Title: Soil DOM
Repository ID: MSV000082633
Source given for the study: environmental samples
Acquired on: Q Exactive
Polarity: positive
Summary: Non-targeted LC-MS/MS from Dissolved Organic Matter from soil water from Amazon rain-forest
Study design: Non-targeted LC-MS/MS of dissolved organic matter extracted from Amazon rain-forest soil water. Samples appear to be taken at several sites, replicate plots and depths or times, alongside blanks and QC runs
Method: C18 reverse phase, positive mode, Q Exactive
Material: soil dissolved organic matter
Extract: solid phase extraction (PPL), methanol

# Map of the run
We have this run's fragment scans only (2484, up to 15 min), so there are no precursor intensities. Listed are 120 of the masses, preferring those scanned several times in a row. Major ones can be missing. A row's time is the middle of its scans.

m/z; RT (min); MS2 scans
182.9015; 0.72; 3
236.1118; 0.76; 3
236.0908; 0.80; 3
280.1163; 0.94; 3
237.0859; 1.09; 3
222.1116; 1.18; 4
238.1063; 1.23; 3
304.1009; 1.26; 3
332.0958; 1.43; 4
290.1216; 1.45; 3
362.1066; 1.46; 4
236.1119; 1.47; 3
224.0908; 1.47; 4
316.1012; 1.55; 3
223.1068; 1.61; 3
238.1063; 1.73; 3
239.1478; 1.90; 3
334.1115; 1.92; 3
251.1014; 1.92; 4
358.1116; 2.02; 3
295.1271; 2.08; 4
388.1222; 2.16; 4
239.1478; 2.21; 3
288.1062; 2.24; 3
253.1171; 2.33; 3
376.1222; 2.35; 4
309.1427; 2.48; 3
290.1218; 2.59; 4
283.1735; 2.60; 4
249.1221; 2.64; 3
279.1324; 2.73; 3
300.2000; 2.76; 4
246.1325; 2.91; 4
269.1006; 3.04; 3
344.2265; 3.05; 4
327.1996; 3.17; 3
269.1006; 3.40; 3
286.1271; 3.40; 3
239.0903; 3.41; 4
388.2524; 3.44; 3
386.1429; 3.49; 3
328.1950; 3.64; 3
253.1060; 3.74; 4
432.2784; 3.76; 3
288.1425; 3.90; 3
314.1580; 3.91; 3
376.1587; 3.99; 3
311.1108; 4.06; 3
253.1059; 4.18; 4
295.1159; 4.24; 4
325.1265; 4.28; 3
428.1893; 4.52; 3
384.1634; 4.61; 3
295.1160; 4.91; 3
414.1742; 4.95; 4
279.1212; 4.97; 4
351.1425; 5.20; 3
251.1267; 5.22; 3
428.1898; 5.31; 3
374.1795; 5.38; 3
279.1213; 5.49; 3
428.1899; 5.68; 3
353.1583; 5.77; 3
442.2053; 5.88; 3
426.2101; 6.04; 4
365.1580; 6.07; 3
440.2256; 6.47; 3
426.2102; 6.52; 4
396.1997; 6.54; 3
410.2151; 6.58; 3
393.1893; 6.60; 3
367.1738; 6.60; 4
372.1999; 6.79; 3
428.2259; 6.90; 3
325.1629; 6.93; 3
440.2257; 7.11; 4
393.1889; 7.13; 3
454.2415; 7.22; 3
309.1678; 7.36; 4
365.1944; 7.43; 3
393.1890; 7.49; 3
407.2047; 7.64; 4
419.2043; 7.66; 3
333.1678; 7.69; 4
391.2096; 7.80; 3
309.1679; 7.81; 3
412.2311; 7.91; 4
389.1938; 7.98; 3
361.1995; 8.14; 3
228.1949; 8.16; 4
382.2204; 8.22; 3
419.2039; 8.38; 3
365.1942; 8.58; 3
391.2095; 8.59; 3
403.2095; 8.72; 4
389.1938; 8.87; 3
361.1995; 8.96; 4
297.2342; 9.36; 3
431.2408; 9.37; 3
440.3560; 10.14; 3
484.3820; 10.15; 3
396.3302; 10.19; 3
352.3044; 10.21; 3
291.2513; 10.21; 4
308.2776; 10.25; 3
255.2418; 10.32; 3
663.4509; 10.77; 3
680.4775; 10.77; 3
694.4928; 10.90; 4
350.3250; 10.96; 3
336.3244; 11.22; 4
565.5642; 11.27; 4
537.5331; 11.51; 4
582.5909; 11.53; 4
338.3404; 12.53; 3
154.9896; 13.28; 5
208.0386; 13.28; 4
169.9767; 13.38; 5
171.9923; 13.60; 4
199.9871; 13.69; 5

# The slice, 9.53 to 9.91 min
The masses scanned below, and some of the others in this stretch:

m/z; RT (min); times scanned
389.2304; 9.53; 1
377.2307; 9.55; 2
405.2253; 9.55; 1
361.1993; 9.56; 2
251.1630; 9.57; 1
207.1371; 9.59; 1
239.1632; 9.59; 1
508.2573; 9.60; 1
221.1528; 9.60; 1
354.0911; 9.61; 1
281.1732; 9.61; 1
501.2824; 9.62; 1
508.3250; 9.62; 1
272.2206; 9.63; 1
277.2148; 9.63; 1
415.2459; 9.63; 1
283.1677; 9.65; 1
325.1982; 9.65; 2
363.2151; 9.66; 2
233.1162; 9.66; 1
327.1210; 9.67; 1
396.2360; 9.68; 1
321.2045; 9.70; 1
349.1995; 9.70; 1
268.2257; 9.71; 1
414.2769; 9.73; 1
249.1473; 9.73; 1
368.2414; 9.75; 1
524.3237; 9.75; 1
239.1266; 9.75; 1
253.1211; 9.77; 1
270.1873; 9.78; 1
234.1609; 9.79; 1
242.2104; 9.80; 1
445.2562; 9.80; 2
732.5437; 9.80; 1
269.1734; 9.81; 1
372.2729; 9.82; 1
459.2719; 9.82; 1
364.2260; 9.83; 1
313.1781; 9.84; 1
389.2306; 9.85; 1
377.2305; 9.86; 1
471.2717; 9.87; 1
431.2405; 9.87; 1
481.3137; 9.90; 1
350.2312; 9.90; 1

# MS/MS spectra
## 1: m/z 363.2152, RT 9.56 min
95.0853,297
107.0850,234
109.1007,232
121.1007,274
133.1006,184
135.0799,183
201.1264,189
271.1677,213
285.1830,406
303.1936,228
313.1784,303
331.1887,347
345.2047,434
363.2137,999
Likely formula C21H30O5 ([M+H]+, ion C21H31O5+). (p = 0.91).
Peaks: 95.0853 = C7H11+; 107.0850 = C8H11+; 109.1007 = C8H13+; 121.1007 = C9H13+; 133.1006 = C10H13+; 135.0799 = C9H11O+; 201.1264 = C14H17O+; 271.1677 = C18H23O2+ (loss of C3H8O3); 285.1830 = C19H25O2+ (loss of C2H6O3); 303.1936 = C19H27O3+ (loss of C2H4O2); 313.1784 = C20H25O3+; 331.1887 = C20H27O4+ (loss of CH4O); 345.2047 = C21H29O4+ (loss of H2O); 363.2137 = C21H31O5+ (precursor)

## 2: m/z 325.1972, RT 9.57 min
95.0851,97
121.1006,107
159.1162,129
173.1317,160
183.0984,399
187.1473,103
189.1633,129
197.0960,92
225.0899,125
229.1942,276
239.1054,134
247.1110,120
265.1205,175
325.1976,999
Low-mass fragments fit 173.1317 C13H17+, 159.1162 C12H15+, 121.1006 C9H13+, 95.0851 C7H11+. No formula scored well. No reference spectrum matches.

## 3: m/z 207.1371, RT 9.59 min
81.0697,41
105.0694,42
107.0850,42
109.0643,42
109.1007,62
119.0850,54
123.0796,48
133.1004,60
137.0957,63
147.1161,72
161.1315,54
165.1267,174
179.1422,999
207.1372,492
Composition C13H19O2+; not identified further. (p = 1.00).
Peaks: 81.0697 = C6H9+; 105.0694 = C8H9+; 107.0850 = C8H11+; 109.0643 = C7H9O+ (loss of C6H10O); 109.1007 = C8H13+ (loss of C5H6O2); 119.0850 = C9H11+ (loss of C4H8O2); 123.0796 = C8H11O+ (loss of C5H8O); 133.1004 = C10H13+ (loss of C3H6O2); 137.0957 = C9H13O+ (loss of C4H6O); 147.1161 = C11H15+ (loss of C2H4O2); 161.1315 = C12H17+ (loss of CH2O2); 165.1267 = C11H17O+ (loss of C2H2O); 179.1422 = C12H19O+ (loss of CO); 207.1372 = C13H19O2+ (precursor)

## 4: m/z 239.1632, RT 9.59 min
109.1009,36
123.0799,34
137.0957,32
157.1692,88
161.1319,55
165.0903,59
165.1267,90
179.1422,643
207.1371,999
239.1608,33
Composition C14H23O3+; not identified further. (p = 1.00).
Peaks: 161.1319 = C12H17+ (loss of C2H6O3); 165.0903 = C10H13O2+ (loss of C4H10O); 165.1267 = C11H17O+ (loss of C3H6O2); 179.1422 = C12H19O+ (loss of C2H4O2); 207.1371 = C13H19O2+ (loss of CH4O); 239.1608 = C14H23O3+ (precursor)

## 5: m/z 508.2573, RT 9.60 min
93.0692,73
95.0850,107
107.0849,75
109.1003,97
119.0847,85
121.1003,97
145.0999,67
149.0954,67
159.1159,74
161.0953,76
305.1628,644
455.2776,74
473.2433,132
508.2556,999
Low-mass fragments fit 159.1159 C12H15+, 149.0954 C10H13O+, 121.1003 C9H13+, 119.0847 C9H11+, 109.1003 C8H13+, 107.0849 C8H11+, 95.0850 C7H11+, 93.0692 C7H9+. Tentative formulas, best first: C32H34N3O3+, score 0.43. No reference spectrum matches.

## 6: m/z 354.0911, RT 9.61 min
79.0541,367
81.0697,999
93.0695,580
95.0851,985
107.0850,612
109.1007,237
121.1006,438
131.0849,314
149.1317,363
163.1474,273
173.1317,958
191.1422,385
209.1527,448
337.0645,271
Precursor loses NH3 to 337.0645. Low-mass fragments fit 149.1317 C11H17+, 131.0849 C10H11+, 121.1006 C9H13+, 109.1007 C8H13+, 107.0850 C8H11+, 95.0851 C7H11+, 93.0695 C7H9+, 81.0697 C6H9+, 79.0541 C6H7+. Tentative formulas, best first: C17H21ClNO3S+, score 0.41. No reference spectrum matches.

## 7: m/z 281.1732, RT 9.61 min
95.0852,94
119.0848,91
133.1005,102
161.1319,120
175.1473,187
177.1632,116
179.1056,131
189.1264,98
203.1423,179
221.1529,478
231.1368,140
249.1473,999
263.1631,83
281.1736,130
Composition C16H25O4+; not identified further. (p = 1.00).
Peaks: 95.0852 = C7H11+; 119.0848 = C9H11+; 133.1005 = C10H13+; 161.1319 = C12H17+; 175.1473 = C13H19+; 177.1632 = C13H21+; 179.1056 = C11H15O2+; 189.1264 = C13H17O+ (loss of C3H8O3); 203.1423 = C14H19O+ (loss of C2H6O3); 221.1529 = C14H21O2+ (loss of C2H4O2); 231.1368 = C15H19O2+; 249.1473 = C15H21O3+ (loss of CH4O); 263.1631 = C16H23O3+ (loss of H2O); 281.1736 = C16H25O4+ (precursor)

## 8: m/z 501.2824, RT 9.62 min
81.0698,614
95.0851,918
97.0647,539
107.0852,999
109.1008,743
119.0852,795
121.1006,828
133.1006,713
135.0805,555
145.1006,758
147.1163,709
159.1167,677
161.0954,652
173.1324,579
Tentative formulas, best first: C29H41O7+, score 0.86. Assuming C29H41O7+: peaks explained: 173.1324 C13H17+, 161.0954 C11H13O+, 159.1167 C12H15+, 147.1163 C11H15+, 145.1006 C11H13+, 135.0805 C9H11O+, 133.1006 C10H13+, 121.1006 C9H13+, 119.0852 C9H11+, 109.1008 C8H13+, 107.0852 C8H11+, 97.0647 C6H9O+, 95.0851 C7H11+, 81.0698 C6H9+. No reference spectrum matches.

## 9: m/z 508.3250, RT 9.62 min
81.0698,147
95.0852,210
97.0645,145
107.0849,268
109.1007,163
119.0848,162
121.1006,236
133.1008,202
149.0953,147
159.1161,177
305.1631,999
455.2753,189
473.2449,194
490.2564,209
Best ion formula, uncertain: C28H46NO7+. (p = 0.57).
Peaks: 81.0698 = C6H9+; 95.0852 = C7H11+; 97.0645 = C6H9O+; 107.0849 = C8H11+; 109.1007 = C8H13+; 119.0848 = C9H11+; 121.1006 = C9H13+; 133.1008 = C10H13+; 149.0953 = C10H13O+; 159.1161 = C12H15+

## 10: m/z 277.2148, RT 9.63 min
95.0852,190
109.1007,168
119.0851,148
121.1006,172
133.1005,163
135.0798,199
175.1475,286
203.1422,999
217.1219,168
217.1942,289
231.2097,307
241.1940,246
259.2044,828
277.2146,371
Composition C18H29O2+; not identified further. (p = 1.00).
Peaks: 95.0852 = C7H11+; 109.1007 = C8H13+; 119.0851 = C9H11+; 121.1006 = C9H13+; 133.1005 = C10H13+; 135.0798 = C9H11O+; 175.1475 = C13H19+; 203.1422 = C14H19O+ (loss of C4H10O); 217.1942 = C16H25+ (loss of C2H4O2); 231.2097 = C17H27+ (loss of CH2O2); 241.1940 = C18H25+ (loss of 2 H2O); 259.2044 = C18H27O+ (loss of H2O); 277.2146 = C18H29O2+ (precursor)

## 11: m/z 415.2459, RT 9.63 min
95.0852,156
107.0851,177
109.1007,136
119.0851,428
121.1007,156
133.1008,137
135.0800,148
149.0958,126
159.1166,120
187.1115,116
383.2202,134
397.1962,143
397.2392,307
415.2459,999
Composition C25H35O5+; not identified further. (p = 0.99).
Peaks: 95.0852 = C7H11+; 107.0851 = C8H11+; 109.1007 = C8H13+; 119.0851 = C9H11+; 121.1007 = C9H13+; 133.1008 = C10H13+; 135.0800 = C9H11O+; 149.0958 = C10H13O+; 159.1166 = C12H15+; 187.1115 = C13H15O+; 383.2202 = C24H31O4+ (loss of CH4O); 415.2459 = C25H35O5+ (precursor)

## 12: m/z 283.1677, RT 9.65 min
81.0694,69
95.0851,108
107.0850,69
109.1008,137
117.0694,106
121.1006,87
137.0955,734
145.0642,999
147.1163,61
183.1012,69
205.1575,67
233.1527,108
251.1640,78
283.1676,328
Likely formula C19H22O2 ([M+H]+, ion C19H23O2+). (p = 0.85).
Peaks: 81.0694 = C6H9+; 95.0851 = C7H11+; 107.0850 = C8H11+; 109.1008 = C8H13+; 117.0694 = C9H9+; 121.1006 = C9H13+; 137.0955 = C9H13O+; 145.0642 = C10H9O+; 147.1163 = C11H15+; 233.1527 = C15H21O2+ (loss of C4H2); 283.1676 = C19H23O2+ (precursor)

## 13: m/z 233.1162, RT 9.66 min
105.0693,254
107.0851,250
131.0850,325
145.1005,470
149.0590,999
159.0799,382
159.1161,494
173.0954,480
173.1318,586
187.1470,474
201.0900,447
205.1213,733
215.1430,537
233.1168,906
Composition C14H17O3+; not identified further. (p = 1.00).
Peaks: 105.0693 = C8H9+; 107.0851 = C8H11+; 131.0850 = C10H11+; 145.1005 = C11H13+ (loss of C3H4O3); 149.0590 = C9H9O2+ (loss of C5H8O); 159.0799 = C11H11O+ (loss of C3H6O2); 159.1161 = C12H15+ (loss of C2H2O3); 173.0954 = C12H13O+ (loss of C2H4O2); 201.0900 = C13H13O2+ (loss of CH4O); 205.1213 = C13H17O2+ (loss of CO); 233.1168 = C14H17O3+ (precursor)

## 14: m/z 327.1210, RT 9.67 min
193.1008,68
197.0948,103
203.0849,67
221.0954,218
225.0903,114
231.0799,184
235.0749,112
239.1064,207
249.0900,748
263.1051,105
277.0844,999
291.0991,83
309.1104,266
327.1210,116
Composition C19H19O5+; not identified further. (p = 1.00).
Peaks: 193.1008 = C15H13+; 197.0948 = C14H13O+; 203.0849 = C16H11+; 221.0954 = C16H13O+; 225.0903 = C15H13O2+; 231.0799 = C17H11O+; 235.0749 = C16H11O2+ (loss of C3H8O3); 239.1064 = C16H15O2+ (loss of C3H4O3); 249.0900 = C17H13O2+ (loss of C2H6O3); 263.1051 = C18H15O2+ (loss of CH2O2 + H2O); 277.0844 = C18H13O3+; 309.1104 = C19H17O4+ (loss of H2O); 327.1210 = C19H19O5+ (precursor)

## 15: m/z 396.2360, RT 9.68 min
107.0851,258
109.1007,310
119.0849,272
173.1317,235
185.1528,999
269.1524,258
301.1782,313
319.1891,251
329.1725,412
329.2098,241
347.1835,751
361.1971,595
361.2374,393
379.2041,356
Likely formula C21H30O6 ([M+NH4]+, ion C21H34NO6+). (p = 0.99).
Peaks: 107.0851 = C8H11+; 109.1007 = C8H13+; 119.0849 = C9H11+; 173.1317 = C13H17+; 185.1528 = C11H21O2+; 269.1524 = C18H21O2+; 301.1782 = C19H25O3+; 319.1891 = C19H27O4+ (loss of C2H7NO2); 329.1725 = C20H25O4+; 347.1835 = C20H27O5+

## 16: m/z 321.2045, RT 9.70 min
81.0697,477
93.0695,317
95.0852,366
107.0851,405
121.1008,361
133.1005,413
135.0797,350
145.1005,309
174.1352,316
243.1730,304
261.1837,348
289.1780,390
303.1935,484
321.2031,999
Composition C19H29O4+; not identified further. (p = 1.00).
Peaks: 81.0697 = C6H9+; 93.0695 = C7H9+; 95.0852 = C7H11+; 107.0851 = C8H11+; 121.1008 = C9H13+; 133.1005 = C10H13+; 135.0797 = C9H11O+; 145.1005 = C11H13+; 243.1730 = C17H23O+ (loss of C2H6O3); 261.1837 = C17H25O2+ (loss of C2H4O2); 289.1780 = C18H25O3+ (loss of CH4O); 303.1935 = C19H27O3+ (loss of H2O); 321.2031 = C19H29O4+ (precursor)

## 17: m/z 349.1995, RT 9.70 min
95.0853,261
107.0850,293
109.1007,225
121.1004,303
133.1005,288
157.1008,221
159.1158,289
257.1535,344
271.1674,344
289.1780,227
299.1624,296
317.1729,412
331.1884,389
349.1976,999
Likely formula C20H28O5 ([M+H]+, ion C20H29O5+). (p = 0.83).
Peaks: 95.0853 = C7H11+; 107.0850 = C8H11+; 109.1007 = C8H13+; 121.1004 = C9H13+; 133.1005 = C10H13+; 157.1008 = C12H13+; 159.1158 = C12H15+; 257.1535 = C17H21O2+ (loss of C3H8O3); 271.1674 = C18H23O2+ (loss of C2H6O3); 289.1780 = C18H25O3+ (loss of C2H4O2); 299.1624 = C19H23O3+; 317.1729 = C19H25O4+ (loss of CH4O); 331.1884 = C20H27O4+ (loss of H2O); 349.1976 = C20H29O5+ (precursor)

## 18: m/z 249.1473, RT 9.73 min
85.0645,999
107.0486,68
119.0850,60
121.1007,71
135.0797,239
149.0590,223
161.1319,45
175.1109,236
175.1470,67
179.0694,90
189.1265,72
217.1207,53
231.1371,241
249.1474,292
Composition C15H21O3+; not identified further. (p = 1.00).
Peaks: 85.0645 = C5H9O+; 107.0486 = C7H7O+; 119.0850 = C9H11+; 121.1007 = C9H13+; 135.0797 = C9H11O+; 149.0590 = C9H9O2+; 161.1319 = C12H17+ (loss of C3H4O3); 175.1109 = C12H15O+ (loss of C3H6O2); 175.1470 = C13H19+ (loss of C2H2O3); 179.0694 = C10H11O3+ (loss of C5H10); 189.1265 = C13H17O+ (loss of C2H4O2); 217.1207 = C14H17O2+ (loss of CH4O); 231.1371 = C15H19O2+ (loss of H2O); 249.1474 = C15H21O3+ (precursor)

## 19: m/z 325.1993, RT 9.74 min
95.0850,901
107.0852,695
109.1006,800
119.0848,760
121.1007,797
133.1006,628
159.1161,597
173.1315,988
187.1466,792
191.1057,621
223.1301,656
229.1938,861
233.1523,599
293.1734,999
Composition C18H29O5+; not identified further. (p = 0.96).
Peaks: 95.0850 = C7H11+; 107.0852 = C8H11+; 109.1006 = C8H13+; 119.0848 = C9H11+; 121.1007 = C9H13+; 133.1006 = C10H13+; 159.1161 = C12H15+; 173.1315 = C13H17+; 187.1466 = C14H19+; 191.1057 = C12H15O2+; 229.1938 = C17H25+ (loss of CH4O5); 233.1523 = C15H21O2+ (loss of C3H8O3); 293.1734 = C17H25O4+ (loss of CH4O)

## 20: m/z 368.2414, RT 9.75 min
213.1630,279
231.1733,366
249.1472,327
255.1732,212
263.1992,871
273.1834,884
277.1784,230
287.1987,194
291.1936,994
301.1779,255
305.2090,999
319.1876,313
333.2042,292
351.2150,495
Likely formula C20H30O5 ([M+NH4]+, ion C20H34NO5+). (p = 1.00).
Peaks: 231.1733 = C16H23O+; 249.1472 = C15H21O3+; 255.1732 = C18H23O+; 263.1992 = C17H27O2+; 273.1834 = C18H25O2+; 277.1784 = C17H25O3+ (loss of C3H9NO2); 287.1987 = C19H27O2+; 291.1936 = C18H27O3+ (loss of C2H7NO2); 301.1779 = C19H25O3+; 305.2090 = C19H29O3+ (loss of CH5NO2); 333.2042 = C20H29O4+ (loss of H2O + NH3); 351.2150 = C20H31O5+ (loss of NH3)

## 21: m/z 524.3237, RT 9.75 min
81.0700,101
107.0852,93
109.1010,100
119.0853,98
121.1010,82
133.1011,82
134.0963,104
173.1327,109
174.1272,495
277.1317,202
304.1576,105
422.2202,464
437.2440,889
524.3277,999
Low-mass fragments fit 174.1272 C12H16N+, 134.0963 C9H12N+, 133.1011 C10H13+, 121.1010 C9H13+, 119.0853 C9H11+, 109.1010 C8H13+, 107.0852 C8H11+, 81.0700 C6H9+. Tentative formulas, best first: C25H52NO6P2+, score 0.14. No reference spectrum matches.

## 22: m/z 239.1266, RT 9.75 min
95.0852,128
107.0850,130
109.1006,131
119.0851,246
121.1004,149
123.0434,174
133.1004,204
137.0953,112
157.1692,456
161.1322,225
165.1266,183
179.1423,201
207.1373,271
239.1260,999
Likely formula C13H18O4 ([M+H]+, ion C13H19O4+). (p = 0.83).
Peaks: 95.0852 = C7H11+; 107.0850 = C8H11+; 109.1006 = C8H13+; 119.0851 = C9H11+; 121.1004 = C9H13+; 123.0434 = C7H7O2+; 133.1004 = C10H13+; 137.0953 = C9H13O+; 161.1322 = C12H17+ (loss of CH2O4); 165.1266 = C11H17O+ (loss of C2H2O3); 239.1260 = C13H19O4+ (precursor)

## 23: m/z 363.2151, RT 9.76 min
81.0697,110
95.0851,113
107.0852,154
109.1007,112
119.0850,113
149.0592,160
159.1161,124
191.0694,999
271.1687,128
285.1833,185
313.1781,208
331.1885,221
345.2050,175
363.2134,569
Composition C21H31O5+; not identified further. (p = 1.00).
Peaks: 81.0697 = C6H9+; 95.0851 = C7H11+; 107.0852 = C8H11+; 109.1007 = C8H13+; 119.0850 = C9H11+; 149.0592 = C9H9O2+; 159.1161 = C12H15+; 191.0694 = C11H11O3+; 271.1687 = C18H23O2+ (loss of C3H8O3); 285.1833 = C19H25O2+ (loss of C2H6O3); 313.1781 = C20H25O3+; 331.1885 = C20H27O4+ (loss of CH4O); 345.2050 = C21H29O4+ (loss of H2O); 363.2134 = C21H31O5+ (precursor)

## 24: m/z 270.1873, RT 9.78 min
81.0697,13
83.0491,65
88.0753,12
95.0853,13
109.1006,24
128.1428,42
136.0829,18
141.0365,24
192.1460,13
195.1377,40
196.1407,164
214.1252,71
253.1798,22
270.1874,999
Precursor loses C4H8 to 214.1252. Low-mass fragments fit 128.1428 C8H18N+, 109.1006 C8H13+, 95.0853 C7H11+, 88.0753 C4H10NO+, 83.0491 C5H7O+, 81.0697 C6H9+. No formula scored well. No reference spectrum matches.

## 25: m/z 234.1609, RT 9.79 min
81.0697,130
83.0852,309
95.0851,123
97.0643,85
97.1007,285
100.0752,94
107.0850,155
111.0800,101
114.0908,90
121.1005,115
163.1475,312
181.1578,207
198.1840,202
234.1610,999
Best ion formula, uncertain: C12H25ClNO+. (p = 0.79).
Peaks: 81.0697 = C6H9+; 83.0852 = C6H11+; 95.0851 = C7H11+; 97.0643 = C6H9O+; 97.1007 = C7H13+; 100.0752 = C5H10NO+; 107.0850 = C8H11+; 111.0800 = C7H11O+; 114.0908 = C6H12NO+; 121.1005 = C9H13+; 198.1840 = C12H24NO+ (loss of HCl); 234.1610 = C12H25ClNO+ (precursor)

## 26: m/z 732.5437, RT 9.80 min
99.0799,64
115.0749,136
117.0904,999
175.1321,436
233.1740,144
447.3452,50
[M+NH4]+ of C36H74O13, probably PPG (12), CC(O)COC(C)COC(C)COC(C)COC(C)COC(C)COC(C)COC(C)COC(C)COC(C)COC(C)COC(C)CO. (p = 0.89). Class: Organooxygen compounds.
Peaks: 99.0799 = C6H11O+; 115.0749 = C6H11O2+; 117.0904 = C6H13O2+; 175.1321 = C9H19O3+; 233.1740 = C12H25O4+
Possible structures for C36H74O13 [M+NH4]+ (probability): PPG (12), CC(O)COC(C)COC(C)COC(C)COC(C)COC(C)COC(C)COC(C)COC(C)COC(C)COC(C)COC(C)CO (89%); other (11%)

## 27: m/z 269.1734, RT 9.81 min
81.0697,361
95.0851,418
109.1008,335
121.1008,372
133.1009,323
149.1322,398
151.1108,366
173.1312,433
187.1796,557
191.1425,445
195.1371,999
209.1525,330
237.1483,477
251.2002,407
Likely formula C15H24O4 ([M+H]+, ion C15H25O4+). (p = 0.72).
Peaks: 81.0697 = C6H9+; 95.0851 = C7H11+; 109.1008 = C8H13+; 121.1008 = C9H13+; 133.1009 = C10H13+; 149.1322 = C11H17+; 151.1108 = C10H15O+; 173.1312 = C13H17+; 191.1425 = C13H19O+ (loss of C2H6O3); 195.1371 = C12H19O2+ (loss of C3H6O2); 209.1525 = C13H21O2+ (loss of C2H4O2); 237.1483 = C14H21O3+ (loss of CH4O)

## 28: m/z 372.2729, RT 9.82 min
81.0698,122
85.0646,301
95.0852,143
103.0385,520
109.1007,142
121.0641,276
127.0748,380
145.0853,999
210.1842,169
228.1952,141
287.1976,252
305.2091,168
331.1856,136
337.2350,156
Likely formula C20H34O5 ([M+NH4]+, ion C20H38NO5+). (p = 0.95).
Peaks: 81.0698 = C6H9+; 85.0646 = C5H9O+; 95.0852 = C7H11+; 103.0385 = C4H7O3+; 109.1007 = C8H13+; 121.0641 = C8H9O+; 127.0748 = C7H11O2+; 145.0853 = C7H13O3+; 210.1842 = C13H24NO+; 228.1952 = C13H26NO2+; 305.2091 = C19H29O3+; 337.2350 = C20H33O4+ (loss of H2O + NH3)

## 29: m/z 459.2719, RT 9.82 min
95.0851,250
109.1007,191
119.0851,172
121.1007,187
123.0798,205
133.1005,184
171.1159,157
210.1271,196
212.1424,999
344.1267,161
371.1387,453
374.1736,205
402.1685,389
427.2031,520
Best ion formula, uncertain: C27H39O6+. The call may need more than this one scan.

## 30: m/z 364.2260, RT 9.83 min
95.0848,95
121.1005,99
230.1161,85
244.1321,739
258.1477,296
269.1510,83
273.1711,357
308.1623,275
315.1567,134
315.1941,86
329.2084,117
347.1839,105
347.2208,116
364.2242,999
Tentative formulas, best first: C24H30NO2+, score 0.80. The first would be C24H29NO2 as [M+H]+. Assuming C24H30NO2+: assigned ions: 308.1623 C20H22NO2+, 258.1477 C16H20NO2+, 244.1321 C15H18NO2+, 230.1161 C14H16NO2+, 121.1005 C9H13+, 95.0848 C7H11+. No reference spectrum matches.

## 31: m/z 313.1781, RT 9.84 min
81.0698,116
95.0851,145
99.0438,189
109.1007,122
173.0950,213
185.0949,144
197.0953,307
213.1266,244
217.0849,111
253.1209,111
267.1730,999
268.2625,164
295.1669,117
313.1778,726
Composition C20H25O3+; not identified further. (p = 0.99).
Peaks: 81.0698 = C6H9+; 95.0851 = C7H11+; 99.0438 = C5H7O2+; 109.1007 = C8H13+; 173.0950 = C12H13O+; 185.0949 = C13H13O+; 197.0953 = C14H13O+; 213.1266 = C15H17O+; 217.0849 = C13H13O3+ (loss of C7H12); 253.1209 = C17H17O2+ (loss of C3H8O); 267.1730 = C19H23O+ (loss of CH2O2); 313.1778 = C20H25O3+ (precursor)

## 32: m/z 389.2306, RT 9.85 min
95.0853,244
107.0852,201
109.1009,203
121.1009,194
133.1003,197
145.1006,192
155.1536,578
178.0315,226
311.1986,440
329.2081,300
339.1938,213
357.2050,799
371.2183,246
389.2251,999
Precursor loses CH4O to 357.2050. Low-mass fragments fit 155.1536 C9H19N2+, 145.1006 C11H13+, 133.1003 C10H13+, 121.1009 C9H13+, 109.1009 C8H13+, 107.0852 C8H11+, 95.0853 C7H11+. No formula scored well. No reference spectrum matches.

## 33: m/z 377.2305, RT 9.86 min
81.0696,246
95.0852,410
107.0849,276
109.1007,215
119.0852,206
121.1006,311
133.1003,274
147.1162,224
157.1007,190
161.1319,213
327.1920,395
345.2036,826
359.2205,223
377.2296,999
Composition C22H33O5+; not identified further. (p = 0.99).
Peaks: 81.0696 = C6H9+; 95.0852 = C7H11+; 107.0849 = C8H11+; 109.1007 = C8H13+; 119.0852 = C9H11+; 121.1006 = C9H13+; 133.1003 = C10H13+; 147.1162 = C11H15+; 157.1007 = C12H13+; 161.1319 = C12H17+; 345.2036 = C21H29O4+ (loss of CH4O); 359.2205 = C22H31O4+ (loss of H2O); 377.2296 = C22H33O5+ (precursor)

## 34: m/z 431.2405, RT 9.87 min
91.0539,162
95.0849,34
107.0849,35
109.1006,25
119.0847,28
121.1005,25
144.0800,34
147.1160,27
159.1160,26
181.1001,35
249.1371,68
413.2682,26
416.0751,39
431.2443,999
Low-mass fragments fit 159.1160 C12H15+, 147.1160 C11H15+, 144.0800 C10H10N+, 121.1005 C9H13+, 119.0847 C9H11+, 109.1006 C8H13+, 107.0849 C8H11+, 95.0849 C7H11+, 91.0539 C7H7+. Often a marker: 91.0539 (benzyl or tropylium); isomers are possible. No formula scored well. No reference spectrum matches.

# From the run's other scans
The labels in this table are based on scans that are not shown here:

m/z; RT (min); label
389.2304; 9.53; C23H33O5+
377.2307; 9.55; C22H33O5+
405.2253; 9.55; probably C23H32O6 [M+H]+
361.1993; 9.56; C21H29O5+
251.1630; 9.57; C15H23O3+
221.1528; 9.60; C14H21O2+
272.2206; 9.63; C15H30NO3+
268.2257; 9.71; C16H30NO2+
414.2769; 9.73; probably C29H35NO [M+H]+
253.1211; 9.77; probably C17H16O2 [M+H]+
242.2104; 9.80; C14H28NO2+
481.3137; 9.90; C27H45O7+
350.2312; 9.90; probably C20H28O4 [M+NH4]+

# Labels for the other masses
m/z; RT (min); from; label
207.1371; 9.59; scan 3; C13H19O2+
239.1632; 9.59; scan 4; C14H23O3+
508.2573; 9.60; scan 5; not assigned
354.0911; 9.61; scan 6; not assigned
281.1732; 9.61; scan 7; C16H25O4+
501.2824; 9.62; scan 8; not assigned
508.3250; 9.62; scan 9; tentatively C28H46NO7+
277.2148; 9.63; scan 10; C18H29O2+
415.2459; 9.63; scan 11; C25H35O5+
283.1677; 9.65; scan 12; probably C19H22O2 [M+H]+
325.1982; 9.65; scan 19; C18H29O5+
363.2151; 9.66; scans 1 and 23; probably C21H30O5 [M+H]+
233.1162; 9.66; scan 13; C14H17O3+
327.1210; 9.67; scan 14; C19H19O5+
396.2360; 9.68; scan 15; probably C21H30O6 [M+NH4]+
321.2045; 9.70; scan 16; C19H29O4+
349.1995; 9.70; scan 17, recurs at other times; probably C20H28O5 [M+H]+ (perhaps background, or a peak's tail)
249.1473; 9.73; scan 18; C15H21O3+
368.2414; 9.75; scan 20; probably C20H30O5 [M+NH4]+
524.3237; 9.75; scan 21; not assigned
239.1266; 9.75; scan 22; probably C13H18O4 [M+H]+
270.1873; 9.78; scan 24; not assigned
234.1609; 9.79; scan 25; tentatively C12H25ClNO+
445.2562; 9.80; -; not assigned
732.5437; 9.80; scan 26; likely PPG (12), C36H74O13 [M+NH4]+, usually a lab contaminant
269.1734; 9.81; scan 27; probably C15H24O4 [M+H]+
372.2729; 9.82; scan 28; probably C20H34O5 [M+NH4]+
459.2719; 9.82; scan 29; tentatively C27H39O6+
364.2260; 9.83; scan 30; not assigned
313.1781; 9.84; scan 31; C20H25O3+
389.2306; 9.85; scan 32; not assigned
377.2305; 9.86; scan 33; C22H33O5+
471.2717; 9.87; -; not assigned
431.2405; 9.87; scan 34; not assigned